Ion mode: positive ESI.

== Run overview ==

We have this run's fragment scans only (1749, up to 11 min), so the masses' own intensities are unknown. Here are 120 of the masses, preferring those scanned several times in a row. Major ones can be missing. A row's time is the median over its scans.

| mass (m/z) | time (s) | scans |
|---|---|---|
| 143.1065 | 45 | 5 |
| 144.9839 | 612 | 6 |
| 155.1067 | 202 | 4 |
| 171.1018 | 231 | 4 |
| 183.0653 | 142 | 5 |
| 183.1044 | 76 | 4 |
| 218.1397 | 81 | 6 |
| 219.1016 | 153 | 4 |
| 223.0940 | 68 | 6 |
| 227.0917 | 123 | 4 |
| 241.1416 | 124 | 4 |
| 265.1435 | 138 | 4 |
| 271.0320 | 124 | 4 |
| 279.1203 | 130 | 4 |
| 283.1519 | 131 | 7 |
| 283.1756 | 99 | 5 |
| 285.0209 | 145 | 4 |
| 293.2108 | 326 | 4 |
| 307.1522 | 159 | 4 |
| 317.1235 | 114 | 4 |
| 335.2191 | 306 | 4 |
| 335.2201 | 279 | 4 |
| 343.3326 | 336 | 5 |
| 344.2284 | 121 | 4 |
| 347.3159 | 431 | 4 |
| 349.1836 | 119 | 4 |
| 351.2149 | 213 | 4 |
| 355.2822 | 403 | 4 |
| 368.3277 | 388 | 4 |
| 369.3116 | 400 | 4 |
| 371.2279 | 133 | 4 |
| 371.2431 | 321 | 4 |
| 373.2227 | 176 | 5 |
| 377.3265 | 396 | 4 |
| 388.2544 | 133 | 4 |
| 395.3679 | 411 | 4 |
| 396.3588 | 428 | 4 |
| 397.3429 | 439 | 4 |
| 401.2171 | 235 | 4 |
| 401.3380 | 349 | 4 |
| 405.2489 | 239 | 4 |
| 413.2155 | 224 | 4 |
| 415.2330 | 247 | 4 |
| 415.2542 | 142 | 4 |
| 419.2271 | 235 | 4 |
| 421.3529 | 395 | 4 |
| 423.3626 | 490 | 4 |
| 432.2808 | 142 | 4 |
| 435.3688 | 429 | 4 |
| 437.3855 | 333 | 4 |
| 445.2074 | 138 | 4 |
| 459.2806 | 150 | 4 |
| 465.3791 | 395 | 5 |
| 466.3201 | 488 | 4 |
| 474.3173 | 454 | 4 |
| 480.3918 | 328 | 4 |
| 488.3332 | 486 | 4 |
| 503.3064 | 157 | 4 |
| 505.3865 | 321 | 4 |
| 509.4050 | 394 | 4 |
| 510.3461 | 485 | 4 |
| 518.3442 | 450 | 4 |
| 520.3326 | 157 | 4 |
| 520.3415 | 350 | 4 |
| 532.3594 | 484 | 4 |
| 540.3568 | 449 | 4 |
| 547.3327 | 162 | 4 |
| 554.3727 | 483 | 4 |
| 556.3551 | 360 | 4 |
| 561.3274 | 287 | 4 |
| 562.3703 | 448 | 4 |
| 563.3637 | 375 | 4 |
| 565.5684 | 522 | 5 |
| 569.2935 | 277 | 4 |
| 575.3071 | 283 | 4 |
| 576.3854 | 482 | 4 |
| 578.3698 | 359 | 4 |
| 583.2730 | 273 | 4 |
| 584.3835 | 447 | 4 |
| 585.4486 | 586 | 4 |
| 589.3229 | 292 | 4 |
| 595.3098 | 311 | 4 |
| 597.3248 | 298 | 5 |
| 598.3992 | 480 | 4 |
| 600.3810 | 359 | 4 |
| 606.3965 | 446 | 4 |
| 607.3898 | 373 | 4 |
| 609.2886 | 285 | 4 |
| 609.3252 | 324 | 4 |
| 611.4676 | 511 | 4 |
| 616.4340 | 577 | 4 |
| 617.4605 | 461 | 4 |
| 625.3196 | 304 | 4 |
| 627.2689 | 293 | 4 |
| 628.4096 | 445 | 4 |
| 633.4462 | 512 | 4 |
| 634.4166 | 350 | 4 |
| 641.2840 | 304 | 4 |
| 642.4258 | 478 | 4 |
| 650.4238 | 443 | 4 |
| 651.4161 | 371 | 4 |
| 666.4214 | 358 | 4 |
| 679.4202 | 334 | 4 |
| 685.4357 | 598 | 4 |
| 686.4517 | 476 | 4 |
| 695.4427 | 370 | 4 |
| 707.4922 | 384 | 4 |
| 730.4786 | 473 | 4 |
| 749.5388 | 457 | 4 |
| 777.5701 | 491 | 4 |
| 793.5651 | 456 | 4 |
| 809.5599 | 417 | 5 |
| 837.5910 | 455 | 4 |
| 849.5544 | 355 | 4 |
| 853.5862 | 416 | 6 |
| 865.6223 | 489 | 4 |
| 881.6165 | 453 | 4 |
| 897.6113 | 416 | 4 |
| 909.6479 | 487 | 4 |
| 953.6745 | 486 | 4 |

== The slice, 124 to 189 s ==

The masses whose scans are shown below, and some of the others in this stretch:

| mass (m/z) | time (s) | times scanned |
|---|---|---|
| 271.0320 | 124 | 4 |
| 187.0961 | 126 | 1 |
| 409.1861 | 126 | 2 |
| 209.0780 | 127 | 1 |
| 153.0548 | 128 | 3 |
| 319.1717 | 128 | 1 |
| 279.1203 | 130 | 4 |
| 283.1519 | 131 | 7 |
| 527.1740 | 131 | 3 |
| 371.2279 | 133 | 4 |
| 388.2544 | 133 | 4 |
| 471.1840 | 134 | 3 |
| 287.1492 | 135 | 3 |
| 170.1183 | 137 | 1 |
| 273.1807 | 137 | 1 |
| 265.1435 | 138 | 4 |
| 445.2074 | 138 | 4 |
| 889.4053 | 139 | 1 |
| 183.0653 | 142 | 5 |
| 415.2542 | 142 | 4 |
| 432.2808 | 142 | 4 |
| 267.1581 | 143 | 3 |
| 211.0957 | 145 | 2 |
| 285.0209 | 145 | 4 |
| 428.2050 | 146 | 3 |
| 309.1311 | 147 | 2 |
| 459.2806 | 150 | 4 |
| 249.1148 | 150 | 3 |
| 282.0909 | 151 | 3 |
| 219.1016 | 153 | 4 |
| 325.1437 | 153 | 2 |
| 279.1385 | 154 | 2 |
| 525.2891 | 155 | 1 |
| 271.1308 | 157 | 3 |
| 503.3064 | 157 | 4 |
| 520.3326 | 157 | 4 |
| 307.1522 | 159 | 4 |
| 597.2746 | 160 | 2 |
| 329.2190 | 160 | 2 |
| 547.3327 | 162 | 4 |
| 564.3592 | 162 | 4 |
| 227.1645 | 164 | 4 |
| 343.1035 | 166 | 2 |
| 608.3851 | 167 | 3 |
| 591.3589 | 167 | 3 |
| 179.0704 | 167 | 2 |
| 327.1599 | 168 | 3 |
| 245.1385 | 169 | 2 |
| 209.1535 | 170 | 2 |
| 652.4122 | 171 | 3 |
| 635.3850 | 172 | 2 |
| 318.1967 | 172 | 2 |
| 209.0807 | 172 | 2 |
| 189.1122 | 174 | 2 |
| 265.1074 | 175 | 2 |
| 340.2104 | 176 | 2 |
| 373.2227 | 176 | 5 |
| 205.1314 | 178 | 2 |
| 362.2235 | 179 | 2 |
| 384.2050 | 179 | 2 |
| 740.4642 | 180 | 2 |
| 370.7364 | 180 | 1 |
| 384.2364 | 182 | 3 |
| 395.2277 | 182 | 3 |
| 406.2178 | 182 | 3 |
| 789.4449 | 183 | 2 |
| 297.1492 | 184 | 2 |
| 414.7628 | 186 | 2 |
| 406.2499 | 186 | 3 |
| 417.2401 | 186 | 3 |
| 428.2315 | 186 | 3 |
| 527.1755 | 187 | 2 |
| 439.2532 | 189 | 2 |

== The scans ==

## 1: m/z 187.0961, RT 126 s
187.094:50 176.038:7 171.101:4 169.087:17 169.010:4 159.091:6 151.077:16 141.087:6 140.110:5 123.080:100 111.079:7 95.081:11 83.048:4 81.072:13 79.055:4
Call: Neutral losses: CH2O2 + H2O to 123.080. Tentative formulas, best first: C9H15O4+, score 0.51. If right, neutral C9H14O4, [M+H]+. Assuming C9H15O4+: peaks explained: 123.080 C8H11O+, 83.048 C5H7O+. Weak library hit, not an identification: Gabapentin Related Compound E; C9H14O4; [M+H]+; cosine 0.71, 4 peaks.

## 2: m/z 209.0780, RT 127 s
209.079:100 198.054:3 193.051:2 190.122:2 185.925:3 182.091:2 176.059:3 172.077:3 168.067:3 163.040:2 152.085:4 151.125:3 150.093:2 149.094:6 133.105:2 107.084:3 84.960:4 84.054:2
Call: The ion is C9H14NaO4+. Another ion of the same compound would help confirm this.

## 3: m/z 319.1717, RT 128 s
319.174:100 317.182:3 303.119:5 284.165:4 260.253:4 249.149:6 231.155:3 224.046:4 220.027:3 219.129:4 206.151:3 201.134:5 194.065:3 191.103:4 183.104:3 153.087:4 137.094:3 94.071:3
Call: Tentative composition C13H28NaO7+. Another ion of the same compound would help confirm this.

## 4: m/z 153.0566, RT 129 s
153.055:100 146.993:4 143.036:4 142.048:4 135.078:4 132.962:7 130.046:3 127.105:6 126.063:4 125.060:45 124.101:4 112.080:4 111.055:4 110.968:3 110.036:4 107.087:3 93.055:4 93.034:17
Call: Small ions: 125.060 C7H9O2+, 93.055 C3H9O3+, 93.034 C6H5O+. No formula scored well. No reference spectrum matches.

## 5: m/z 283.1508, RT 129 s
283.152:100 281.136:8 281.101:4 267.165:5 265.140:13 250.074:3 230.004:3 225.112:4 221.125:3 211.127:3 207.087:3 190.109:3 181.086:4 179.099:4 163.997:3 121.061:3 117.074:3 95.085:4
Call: Tentative composition C13H24NaO5+. This scan alone may not settle the call.

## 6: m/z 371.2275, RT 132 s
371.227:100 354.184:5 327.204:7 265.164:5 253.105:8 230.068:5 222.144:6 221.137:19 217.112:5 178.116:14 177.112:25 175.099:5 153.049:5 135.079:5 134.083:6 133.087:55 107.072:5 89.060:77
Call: Tentative composition C16H35O9+. Estimated probability 0.59.
Peaks:
- 89.060 C4H9O2+
- 265.164 C12H25O6+
- 371.227 precursor

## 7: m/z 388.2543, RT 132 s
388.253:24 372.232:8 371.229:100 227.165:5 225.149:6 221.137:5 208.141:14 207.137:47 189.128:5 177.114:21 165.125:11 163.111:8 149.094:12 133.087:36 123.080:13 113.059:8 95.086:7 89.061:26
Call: Tentative composition C16H38NO9+. This scan alone may not settle the call.

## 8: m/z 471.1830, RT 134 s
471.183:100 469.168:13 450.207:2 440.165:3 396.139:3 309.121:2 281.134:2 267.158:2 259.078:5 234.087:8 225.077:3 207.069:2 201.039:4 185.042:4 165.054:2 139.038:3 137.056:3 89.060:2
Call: Tentative composition C20H32NaO11+. Another ion of the same compound would help confirm this.

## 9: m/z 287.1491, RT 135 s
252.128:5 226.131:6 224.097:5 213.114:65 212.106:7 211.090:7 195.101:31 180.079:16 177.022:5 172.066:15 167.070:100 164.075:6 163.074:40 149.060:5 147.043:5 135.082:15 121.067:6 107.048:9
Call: Tentative composition C14H23O6+. This scan alone may not settle the call.

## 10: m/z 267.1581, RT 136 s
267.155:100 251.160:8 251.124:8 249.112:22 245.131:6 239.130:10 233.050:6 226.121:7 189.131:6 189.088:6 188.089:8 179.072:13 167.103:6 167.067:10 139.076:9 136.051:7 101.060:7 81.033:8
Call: Small ions: 101.060 C5H9O2+, 81.033 C5H5O+. No formula scored well. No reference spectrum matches.

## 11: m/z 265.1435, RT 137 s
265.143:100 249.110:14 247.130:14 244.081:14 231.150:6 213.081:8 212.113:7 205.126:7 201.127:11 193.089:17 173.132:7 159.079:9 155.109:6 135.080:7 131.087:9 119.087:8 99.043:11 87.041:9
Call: The ion is C15H21O4+.

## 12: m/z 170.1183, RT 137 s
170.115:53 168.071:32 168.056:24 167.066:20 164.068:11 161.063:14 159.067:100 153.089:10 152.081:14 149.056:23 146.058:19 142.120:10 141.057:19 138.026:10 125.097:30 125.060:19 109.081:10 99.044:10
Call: Neutral losses: CH3NO to 125.097, C2H7N to 125.060. Small ions: 125.060 C7H9O2+, 99.044 C5H7O2+. No formula scored well. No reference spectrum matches.

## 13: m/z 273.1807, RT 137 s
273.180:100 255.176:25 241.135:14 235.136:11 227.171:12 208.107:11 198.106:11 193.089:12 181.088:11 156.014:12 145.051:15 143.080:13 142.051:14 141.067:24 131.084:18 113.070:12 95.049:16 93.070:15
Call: Tentative composition C13H25N2O4+. This scan alone may not settle the call.

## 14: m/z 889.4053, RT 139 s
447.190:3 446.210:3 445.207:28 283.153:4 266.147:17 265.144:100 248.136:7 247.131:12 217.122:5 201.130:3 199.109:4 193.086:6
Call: Tentative composition C42H65O20+.

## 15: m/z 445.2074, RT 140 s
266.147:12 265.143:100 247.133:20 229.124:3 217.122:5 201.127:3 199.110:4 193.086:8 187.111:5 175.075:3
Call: C21H32O10, [M+H]+, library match (level 2). SMILES CC(C=CC1(O)C2(C)COC1(C)CC(OC1OC(CO)C(O)C(O)C1O)C2)=CC(=O)O A positional isomer or stereoisomer could give the same spectrum. Compound class: Prenol lipids.
Peaks:
- 187.111 C13H15O+
- 193.086 C11H13O3+
- 217.122 C14H17O2+
- 247.133 C15H19O3+
- 265.143 C15H21O4+

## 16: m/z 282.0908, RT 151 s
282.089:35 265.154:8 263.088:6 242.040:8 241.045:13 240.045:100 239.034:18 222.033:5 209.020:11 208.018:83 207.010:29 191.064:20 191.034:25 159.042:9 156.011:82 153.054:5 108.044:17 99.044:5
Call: Best structure, with high confidence: Albendazole oxide, CCC[S+]([O-])c1ccc2nc(NC(=O)OC)[nH]c2c1 (C12H15N3O3S, [M+H]+). Estimated probability 0.96. Class: Benzimidazoles.
Peaks:
- 99.044 C5H7O2+
- 108.044 C6H6NO+
- 153.054 C8H9O3+
- 156.011 C6H6NO2S+
- 191.064 C10H11N2S+ (loss of C2H5NO3)
- 207.010 C10H7O3S+ (loss of C2H9N3)
- 208.018 C10H8O3S+•
- 222.033 C9H8N3O2S+ (loss of C3H8O)
- 239.034 C9H9N3O3S+•
- 282.089 precursor
Chance of each structure for C12H15N3O3S [M+H]+:
- Albendazole oxide, CCC[S+]([O-])c1ccc2nc(NC(=O)OC)[nH]c2c1 (0.96)
- other (0.04)

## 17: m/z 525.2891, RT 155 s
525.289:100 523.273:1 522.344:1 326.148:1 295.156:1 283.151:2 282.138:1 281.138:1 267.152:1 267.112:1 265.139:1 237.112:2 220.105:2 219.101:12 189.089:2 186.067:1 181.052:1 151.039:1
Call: [M+Na]+ of C22H46O12, probably undecaethylene glycol, OCCOCCOCCOCCOCCOCCOCCOCCOCCOCCOCCO. Another ion of the same compound would help confirm this. Estimated probability 0.71.
Peaks:
- 151.039 C8H7O3+
- 219.101 C13H15O3+
- 237.112 C13H17O4+
- 281.138 C15H21O5+
- 525.289 precursor

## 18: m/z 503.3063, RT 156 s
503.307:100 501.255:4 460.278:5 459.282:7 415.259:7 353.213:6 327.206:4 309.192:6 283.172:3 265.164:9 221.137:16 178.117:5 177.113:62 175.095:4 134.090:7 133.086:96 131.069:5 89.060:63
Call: Appears at about the same time as scan 17, and together they fit one molecule, C22H46O12, as [M+Na]+ there and [M+H]+ here. Best structure, with high confidence: undecaethylene glycol, OCCOCCOCCOCCOCCOCCOCCOCCOCCOCCOCCO (C22H46O12, [M+H]+). Estimated probability 0.95. Class: Organooxygen compounds.
Peaks:
- 89.060 C4H9O2+ (piece *CCOCCO)
- 175.095 C8H15O4+
- 221.137 C10H21O5+ (piece *CCOCCOCCOCCOCCO)
- 265.164 C12H25O6+ (piece *CCOCCOCCOCCOCCOCCO)
- 503.307 precursor
Chance of each structure for C22H46O12 [M+H]+:
- undecaethylene glycol, OCCOCCOCCOCCOCCOCCOCCOCCOCCOCCOCCO (0.95)
- other (0.05)

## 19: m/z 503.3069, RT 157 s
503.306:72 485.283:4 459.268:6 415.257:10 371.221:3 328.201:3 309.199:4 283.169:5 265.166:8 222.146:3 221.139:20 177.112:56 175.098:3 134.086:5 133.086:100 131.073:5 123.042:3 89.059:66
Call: Comes out with scan 17, and together they fit one molecule, C22H46O12, as [M+Na]+ there and [M+H]+ here. Best structure, with high confidence: undecaethylene glycol, OCCOCCOCCOCCOCCOCCOCCOCCOCCOCCOCCO (C22H46O12, [M+H]+). Estimated probability 0.93. Class: Organooxygen compounds.
Peaks:
- 89.059 C4H9O2+ (piece *CCOCCO)
- 221.139 C10H21O5+ (piece *CCOCCOCCOCCOCCO)
- 503.306 precursor
Chance of each structure for C22H46O12 [M+H]+:
- undecaethylene glycol, OCCOCCOCCOCCOCCOCCOCCOCCOCCOCCOCCO (0.93)
- other (0.07)

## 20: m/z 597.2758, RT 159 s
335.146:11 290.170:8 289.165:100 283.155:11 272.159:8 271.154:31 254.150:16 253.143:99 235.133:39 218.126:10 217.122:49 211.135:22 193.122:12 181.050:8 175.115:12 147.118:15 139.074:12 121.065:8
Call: Likely formula C26H44O15 ([M+H]+, ion C26H45O15+). Estimated probability 0.90.
Peaks:
- 121.065 C8H9O+
- 181.050 C9H9O4+
- 193.122 C12H17O2+
- 217.122 C14H17O2+
- 235.133 C14H19O3+
- 253.143 C14H21O4+
- 254.150 C14H22O4+•
- 271.154 C14H23O5+
- 283.155 C15H23O5+
- 289.165 C14H25O6+

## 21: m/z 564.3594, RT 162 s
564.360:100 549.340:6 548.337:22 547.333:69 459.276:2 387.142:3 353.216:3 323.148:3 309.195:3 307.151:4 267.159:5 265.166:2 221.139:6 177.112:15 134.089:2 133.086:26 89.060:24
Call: Best structure, with high confidence: dodecaethylene glycol, OCCOCCOCCOCCOCCOCCOCCOCCOCCOCCOCCOCCO (C24H50O13, [M+NH4]+). Estimated probability 0.94. Class: Organooxygen compounds.
Peaks:
- 89.060 C4H9O2+ (piece *CCOCCO)
- 221.139 C10H21O5+ (piece *CCOCCOCCOCCOCCO)
- 267.159 C15H23O4+
- 547.333 C24H51O13+ (loss of NH3)
- 564.360 precursor
Chance of each structure for C24H50O13 [M+NH4]+:
- dodecaethylene glycol, OCCOCCOCCOCCOCCOCCOCCOCCOCCOCCOCCOCCO (0.94)
- other (0.06)

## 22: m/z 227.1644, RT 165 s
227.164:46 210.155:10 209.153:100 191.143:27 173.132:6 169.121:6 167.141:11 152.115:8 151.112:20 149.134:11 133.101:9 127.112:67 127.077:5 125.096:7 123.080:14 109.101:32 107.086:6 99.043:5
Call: Likely formula C13H22O3 ([M+H]+, ion C13H23O3+). Estimated probability 0.96.
Peaks:
- 99.043 C5H7O2+
- 109.101 C8H13+
- 123.080 C8H11O+
- 125.096 C8H13O+
- 127.112 C8H15O+
- 151.112 C10H15O+ (loss of C3H8O2)
- 173.132 C13H17+ (loss of 3 H2O)
- 191.143 C13H19O+ (loss of 2 H2O)
- 209.153 C13H21O2+ (loss of H2O)
- 227.164 precursor

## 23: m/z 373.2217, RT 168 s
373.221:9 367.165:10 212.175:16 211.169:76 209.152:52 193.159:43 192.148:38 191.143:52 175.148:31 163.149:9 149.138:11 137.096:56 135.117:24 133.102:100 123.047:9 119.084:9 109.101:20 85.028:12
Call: Likely formula C19H32O7 ([M+H]+, ion C19H33O7+). Estimated probability 0.95.
Peaks:
- 85.028 C4H5O2+
- 109.101 C8H13+
- 135.117 C10H15+
- 137.096 C9H13O+
- 175.148 C13H19+
- 191.143 C13H19O+
- 193.159 C13H21O+
- 211.169 C13H23O2+
- 373.221 precursor

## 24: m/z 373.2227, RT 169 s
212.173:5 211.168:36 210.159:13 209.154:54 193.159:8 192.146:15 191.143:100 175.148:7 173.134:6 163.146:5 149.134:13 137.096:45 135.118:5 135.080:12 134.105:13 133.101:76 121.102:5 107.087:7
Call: Likely formula C19H32O7 ([M+H]+, ion C19H33O7+). Estimated probability 0.99.
Peaks:
- 121.102 C9H13+
- 135.080 C9H11O+
- 137.096 C9H13O+
- 175.148 C13H19+
- 191.143 C13H19O+
- 193.159 C13H21O+
- 209.154 C13H21O2+
- 211.168 C13H23O2+

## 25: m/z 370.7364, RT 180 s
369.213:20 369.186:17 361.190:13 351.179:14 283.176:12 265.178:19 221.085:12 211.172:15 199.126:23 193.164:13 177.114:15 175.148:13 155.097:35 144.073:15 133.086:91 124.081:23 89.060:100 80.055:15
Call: Small ions: 89.060 C4H9O2+. Often a marker: 89.060 (polyethylene glycol unit); isomers are possible. No formula scored well. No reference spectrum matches.

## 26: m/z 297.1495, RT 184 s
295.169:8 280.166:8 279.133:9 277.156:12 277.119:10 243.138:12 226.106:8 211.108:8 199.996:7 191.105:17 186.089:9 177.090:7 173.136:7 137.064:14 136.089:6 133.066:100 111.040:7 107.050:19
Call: The ion is C19H21O3+. This scan alone may not settle the call.

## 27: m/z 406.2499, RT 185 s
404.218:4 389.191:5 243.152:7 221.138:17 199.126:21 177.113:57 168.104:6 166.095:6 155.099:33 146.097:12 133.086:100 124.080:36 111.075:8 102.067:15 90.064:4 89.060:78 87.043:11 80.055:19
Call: Small ions: 146.097 C10H12N+, 89.060 C4H9O2+, 87.043 C4H7O2+. Often a marker: 89.060 (polyethylene glycol unit); isomers are possible. No formula scored well. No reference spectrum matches.

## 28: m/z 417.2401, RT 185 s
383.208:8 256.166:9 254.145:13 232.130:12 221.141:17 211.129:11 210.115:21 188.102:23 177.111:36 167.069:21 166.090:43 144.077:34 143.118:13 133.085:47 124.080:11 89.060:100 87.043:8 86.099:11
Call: Small ions: 143.118 C7H15N2O+, 89.060 C4H9O2+. Often a marker: 89.060 (polyethylene glycol unit); isomers are possible. No formula scored well. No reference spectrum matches.

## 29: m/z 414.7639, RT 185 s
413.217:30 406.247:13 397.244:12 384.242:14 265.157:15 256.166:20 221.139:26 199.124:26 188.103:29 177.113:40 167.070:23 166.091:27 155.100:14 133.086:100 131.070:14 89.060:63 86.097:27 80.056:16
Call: Small ions: 131.070 C6H11O3+, 89.060 C4H9O2+. Often a marker: 89.060 (polyethylene glycol unit); isomers are possible. No formula scored well. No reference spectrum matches.

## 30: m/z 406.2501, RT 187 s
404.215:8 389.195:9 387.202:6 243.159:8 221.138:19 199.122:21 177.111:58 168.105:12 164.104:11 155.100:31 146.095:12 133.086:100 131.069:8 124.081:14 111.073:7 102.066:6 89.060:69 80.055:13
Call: Small ions: 102.066 C3H8N3O+, 89.060 C4H9O2+. Often a marker: 89.060 (polyethylene glycol unit); isomers are possible. No formula scored well. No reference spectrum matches.

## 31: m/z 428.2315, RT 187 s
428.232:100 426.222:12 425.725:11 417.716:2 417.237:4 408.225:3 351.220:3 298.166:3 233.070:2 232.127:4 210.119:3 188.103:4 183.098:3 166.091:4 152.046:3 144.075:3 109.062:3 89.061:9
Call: Neutral losses: HF to 408.225. No formula scored well. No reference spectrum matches.

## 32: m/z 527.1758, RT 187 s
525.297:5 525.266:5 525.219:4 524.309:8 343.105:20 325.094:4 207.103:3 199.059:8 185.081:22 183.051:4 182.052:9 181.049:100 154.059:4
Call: Likely formula C24H30O13 ([M+H]+, ion C24H31O13+). This scan alone may not settle the call. Estimated probability 0.78.
Peaks:
- 181.049 C9H9O4+
- 185.081 C9H13O4+
Chance of each structure for C24H30O13 [M+H]+:
- COc1cc(C(=O)OCC2OC(Oc3cc(OC)c(OC)c(OC)c3)C(O)C(O)C2O)cc(OC)c1O (0.19)
- COc1cc(OC)c(OC2OC(COC(=O)c3cc(OC)c(O)c(OC)c3)C(O)C(O)C2O)c(OC)c1 (in silico) (0.03)
- other (0.78)

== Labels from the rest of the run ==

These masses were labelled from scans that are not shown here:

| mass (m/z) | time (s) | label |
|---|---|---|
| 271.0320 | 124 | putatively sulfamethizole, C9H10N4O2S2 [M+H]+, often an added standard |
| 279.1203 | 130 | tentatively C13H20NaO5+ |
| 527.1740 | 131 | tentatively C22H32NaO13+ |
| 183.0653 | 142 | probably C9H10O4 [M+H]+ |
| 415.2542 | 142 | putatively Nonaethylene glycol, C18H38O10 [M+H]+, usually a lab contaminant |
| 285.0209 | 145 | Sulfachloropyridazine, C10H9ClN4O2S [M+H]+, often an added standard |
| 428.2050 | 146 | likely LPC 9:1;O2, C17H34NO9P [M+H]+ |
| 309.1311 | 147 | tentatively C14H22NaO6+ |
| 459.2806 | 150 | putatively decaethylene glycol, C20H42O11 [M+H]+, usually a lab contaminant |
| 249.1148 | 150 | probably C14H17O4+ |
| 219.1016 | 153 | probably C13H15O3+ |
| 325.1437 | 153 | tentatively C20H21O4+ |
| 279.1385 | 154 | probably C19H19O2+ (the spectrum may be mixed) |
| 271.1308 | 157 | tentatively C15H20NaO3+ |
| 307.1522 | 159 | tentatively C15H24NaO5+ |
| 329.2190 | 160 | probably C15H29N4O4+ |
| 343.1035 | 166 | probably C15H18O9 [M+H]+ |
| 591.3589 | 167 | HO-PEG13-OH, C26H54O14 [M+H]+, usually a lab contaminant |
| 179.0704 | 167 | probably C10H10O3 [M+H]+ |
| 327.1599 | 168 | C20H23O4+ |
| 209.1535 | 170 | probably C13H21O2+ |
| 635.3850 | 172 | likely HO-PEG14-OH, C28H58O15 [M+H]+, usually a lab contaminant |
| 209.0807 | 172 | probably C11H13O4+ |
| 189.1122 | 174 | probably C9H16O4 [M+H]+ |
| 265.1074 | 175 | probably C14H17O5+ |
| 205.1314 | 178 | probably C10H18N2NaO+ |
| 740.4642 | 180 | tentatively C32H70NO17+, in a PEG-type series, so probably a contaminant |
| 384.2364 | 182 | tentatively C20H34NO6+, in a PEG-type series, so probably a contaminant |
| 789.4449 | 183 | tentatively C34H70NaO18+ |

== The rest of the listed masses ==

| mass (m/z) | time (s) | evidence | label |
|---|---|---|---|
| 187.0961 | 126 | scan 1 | unlabelled |
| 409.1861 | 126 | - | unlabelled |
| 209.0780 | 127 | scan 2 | probably C9H14NaO4+ |
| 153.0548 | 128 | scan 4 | unlabelled |
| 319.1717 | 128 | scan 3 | tentatively C13H28NaO7+ |
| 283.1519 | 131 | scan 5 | tentatively C13H24NaO5+ |
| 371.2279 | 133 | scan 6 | tentatively C16H35O9+, in a PEG-type series, so probably a contaminant |
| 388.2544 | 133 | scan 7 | tentatively C16H38NO9+ |
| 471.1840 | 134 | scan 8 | tentatively C20H32NaO11+ |
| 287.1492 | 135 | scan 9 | tentatively C14H23O6+ |
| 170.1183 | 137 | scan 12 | unlabelled |
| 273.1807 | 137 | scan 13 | tentatively C13H25N2O4+ |
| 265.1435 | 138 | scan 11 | probably C15H21O4+ |
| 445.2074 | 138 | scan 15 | putatively CC(C=CC1(O)C2(C)COC1(C)CC(OC1OC(CO)C(O)C(O)C1O)C2)=CC(=O)O or an isomer, C21H32O10 [M+H]+ |
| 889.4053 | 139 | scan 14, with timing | probably [2M+H]+ of the molecule that gives 445.2074 (C21H32O10) |
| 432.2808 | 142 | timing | probably [M+NH4]+ of the molecule that gives 415.2542 (putatively Nonaethylene glycol), usually a lab contaminant |
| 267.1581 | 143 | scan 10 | unlabelled |
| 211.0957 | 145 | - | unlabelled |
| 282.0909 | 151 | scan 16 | Albendazole oxide, C12H15N3O3S [M+H]+ |
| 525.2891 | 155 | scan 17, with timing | probably [M+Na]+ of the molecule that gives 503.3064 (undecaethylene glycol), usually a lab contaminant |
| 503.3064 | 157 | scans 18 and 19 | undecaethylene glycol, C22H46O12 [M+H]+, usually a lab contaminant |
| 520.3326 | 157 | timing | probably [M+NH4]+ of the molecule that gives 503.3064 (undecaethylene glycol), usually a lab contaminant |
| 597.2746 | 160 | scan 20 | probably C26H44O15 [M+H]+ |
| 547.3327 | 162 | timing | probably [M+H]+ of the molecule that gives 564.3592 (dodecaethylene glycol), usually a lab contaminant |
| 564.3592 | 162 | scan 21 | dodecaethylene glycol, C24H50O13 [M+NH4]+, usually a lab contaminant |
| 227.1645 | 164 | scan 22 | probably C13H22O3 [M+H]+ |
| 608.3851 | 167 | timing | probably [M+NH4]+ of the molecule that gives 591.3589 (HO-PEG13-OH), usually a lab contaminant |
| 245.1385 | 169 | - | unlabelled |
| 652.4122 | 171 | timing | probably [M+NH4]+ of the molecule that gives 635.3850 (likely HO-PEG14-OH), usually a lab contaminant |
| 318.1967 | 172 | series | probably a PEG-type polymer or detergent, one of a series 44.026 Da apart in neutral mass |
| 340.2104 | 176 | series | probably a PEG-type polymer or detergent, one of a series 44.026 Da apart in neutral mass |
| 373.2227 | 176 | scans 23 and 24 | probably C19H32O7 [M+H]+ |
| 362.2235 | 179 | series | probably a PEG-type polymer or detergent, one of a series 44.026 Da apart in neutral mass |
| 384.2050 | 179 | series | probably a PEG-type polymer or detergent, one of a series 44.026 Da apart in neutral mass |
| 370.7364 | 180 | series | probably a PEG-type polymer or detergent, one of a series 44.026 Da apart in neutral mass |
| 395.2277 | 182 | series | probably a PEG-type polymer or detergent, one of a series 44.026 Da apart in neutral mass |
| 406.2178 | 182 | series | probably a PEG-type polymer or detergent, one of a series 44.026 Da apart in neutral mass |
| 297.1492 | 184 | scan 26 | probably C19H21O3+ |
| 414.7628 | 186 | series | probably a PEG-type polymer or detergent, one of a series 44.026 Da apart in neutral mass |
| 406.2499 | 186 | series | probably a PEG-type polymer or detergent, one of a series 44.026 Da apart in neutral mass |
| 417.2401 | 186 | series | probably a PEG-type polymer or detergent, one of a series 44.026 Da apart in neutral mass |
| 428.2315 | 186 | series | probably a PEG-type polymer or detergent, one of a series 44.026 Da apart in neutral mass |
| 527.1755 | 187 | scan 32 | probably C24H30O13 [M+H]+ |
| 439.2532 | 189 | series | probably a PEG-type polymer or detergent, one of a series 44.026 Da apart in neutral mass |

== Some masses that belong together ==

- At 138 s, 2 masses probably come from one molecule, putatively CC(C=CC1(O)C2(C)COC1(C)CC(OC1OC(CO)C(O)C(O)C1O)C2)=CC(=O)O or an isomer (C21H32O10): 445.2074 [M+H]+ and 889.4053 [2M+H]+.
- At 142 s, 2 masses probably come from one molecule, putatively Nonaethylene glycol (C18H38O10), usually a lab contaminant: 415.2542 [M+H]+ and 432.2808 [M+NH4]+.
- At 157 s, 3 masses probably come from one molecule, undecaethylene glycol (C22H46O12), usually a lab contaminant: 503.3064 [M+H]+, 525.2891 [M+Na]+ and 520.3326 [M+NH4]+.
- At 162 s, 2 masses probably come from one molecule, dodecaethylene glycol (C24H50O13), usually a lab contaminant: 564.3592 [M+NH4]+ and 547.3327 [M+H]+.
- At 167 s, 2 masses probably come from one molecule, HO-PEG13-OH (C26H54O14), usually a lab contaminant: 591.3589 [M+H]+ and 608.3851 [M+NH4]+.
- At 172 s, 2 masses probably come from one molecule, likely HO-PEG14-OH (C28H58O15), usually a lab contaminant: 635.3850 [M+H]+ and 652.4122 [M+NH4]+.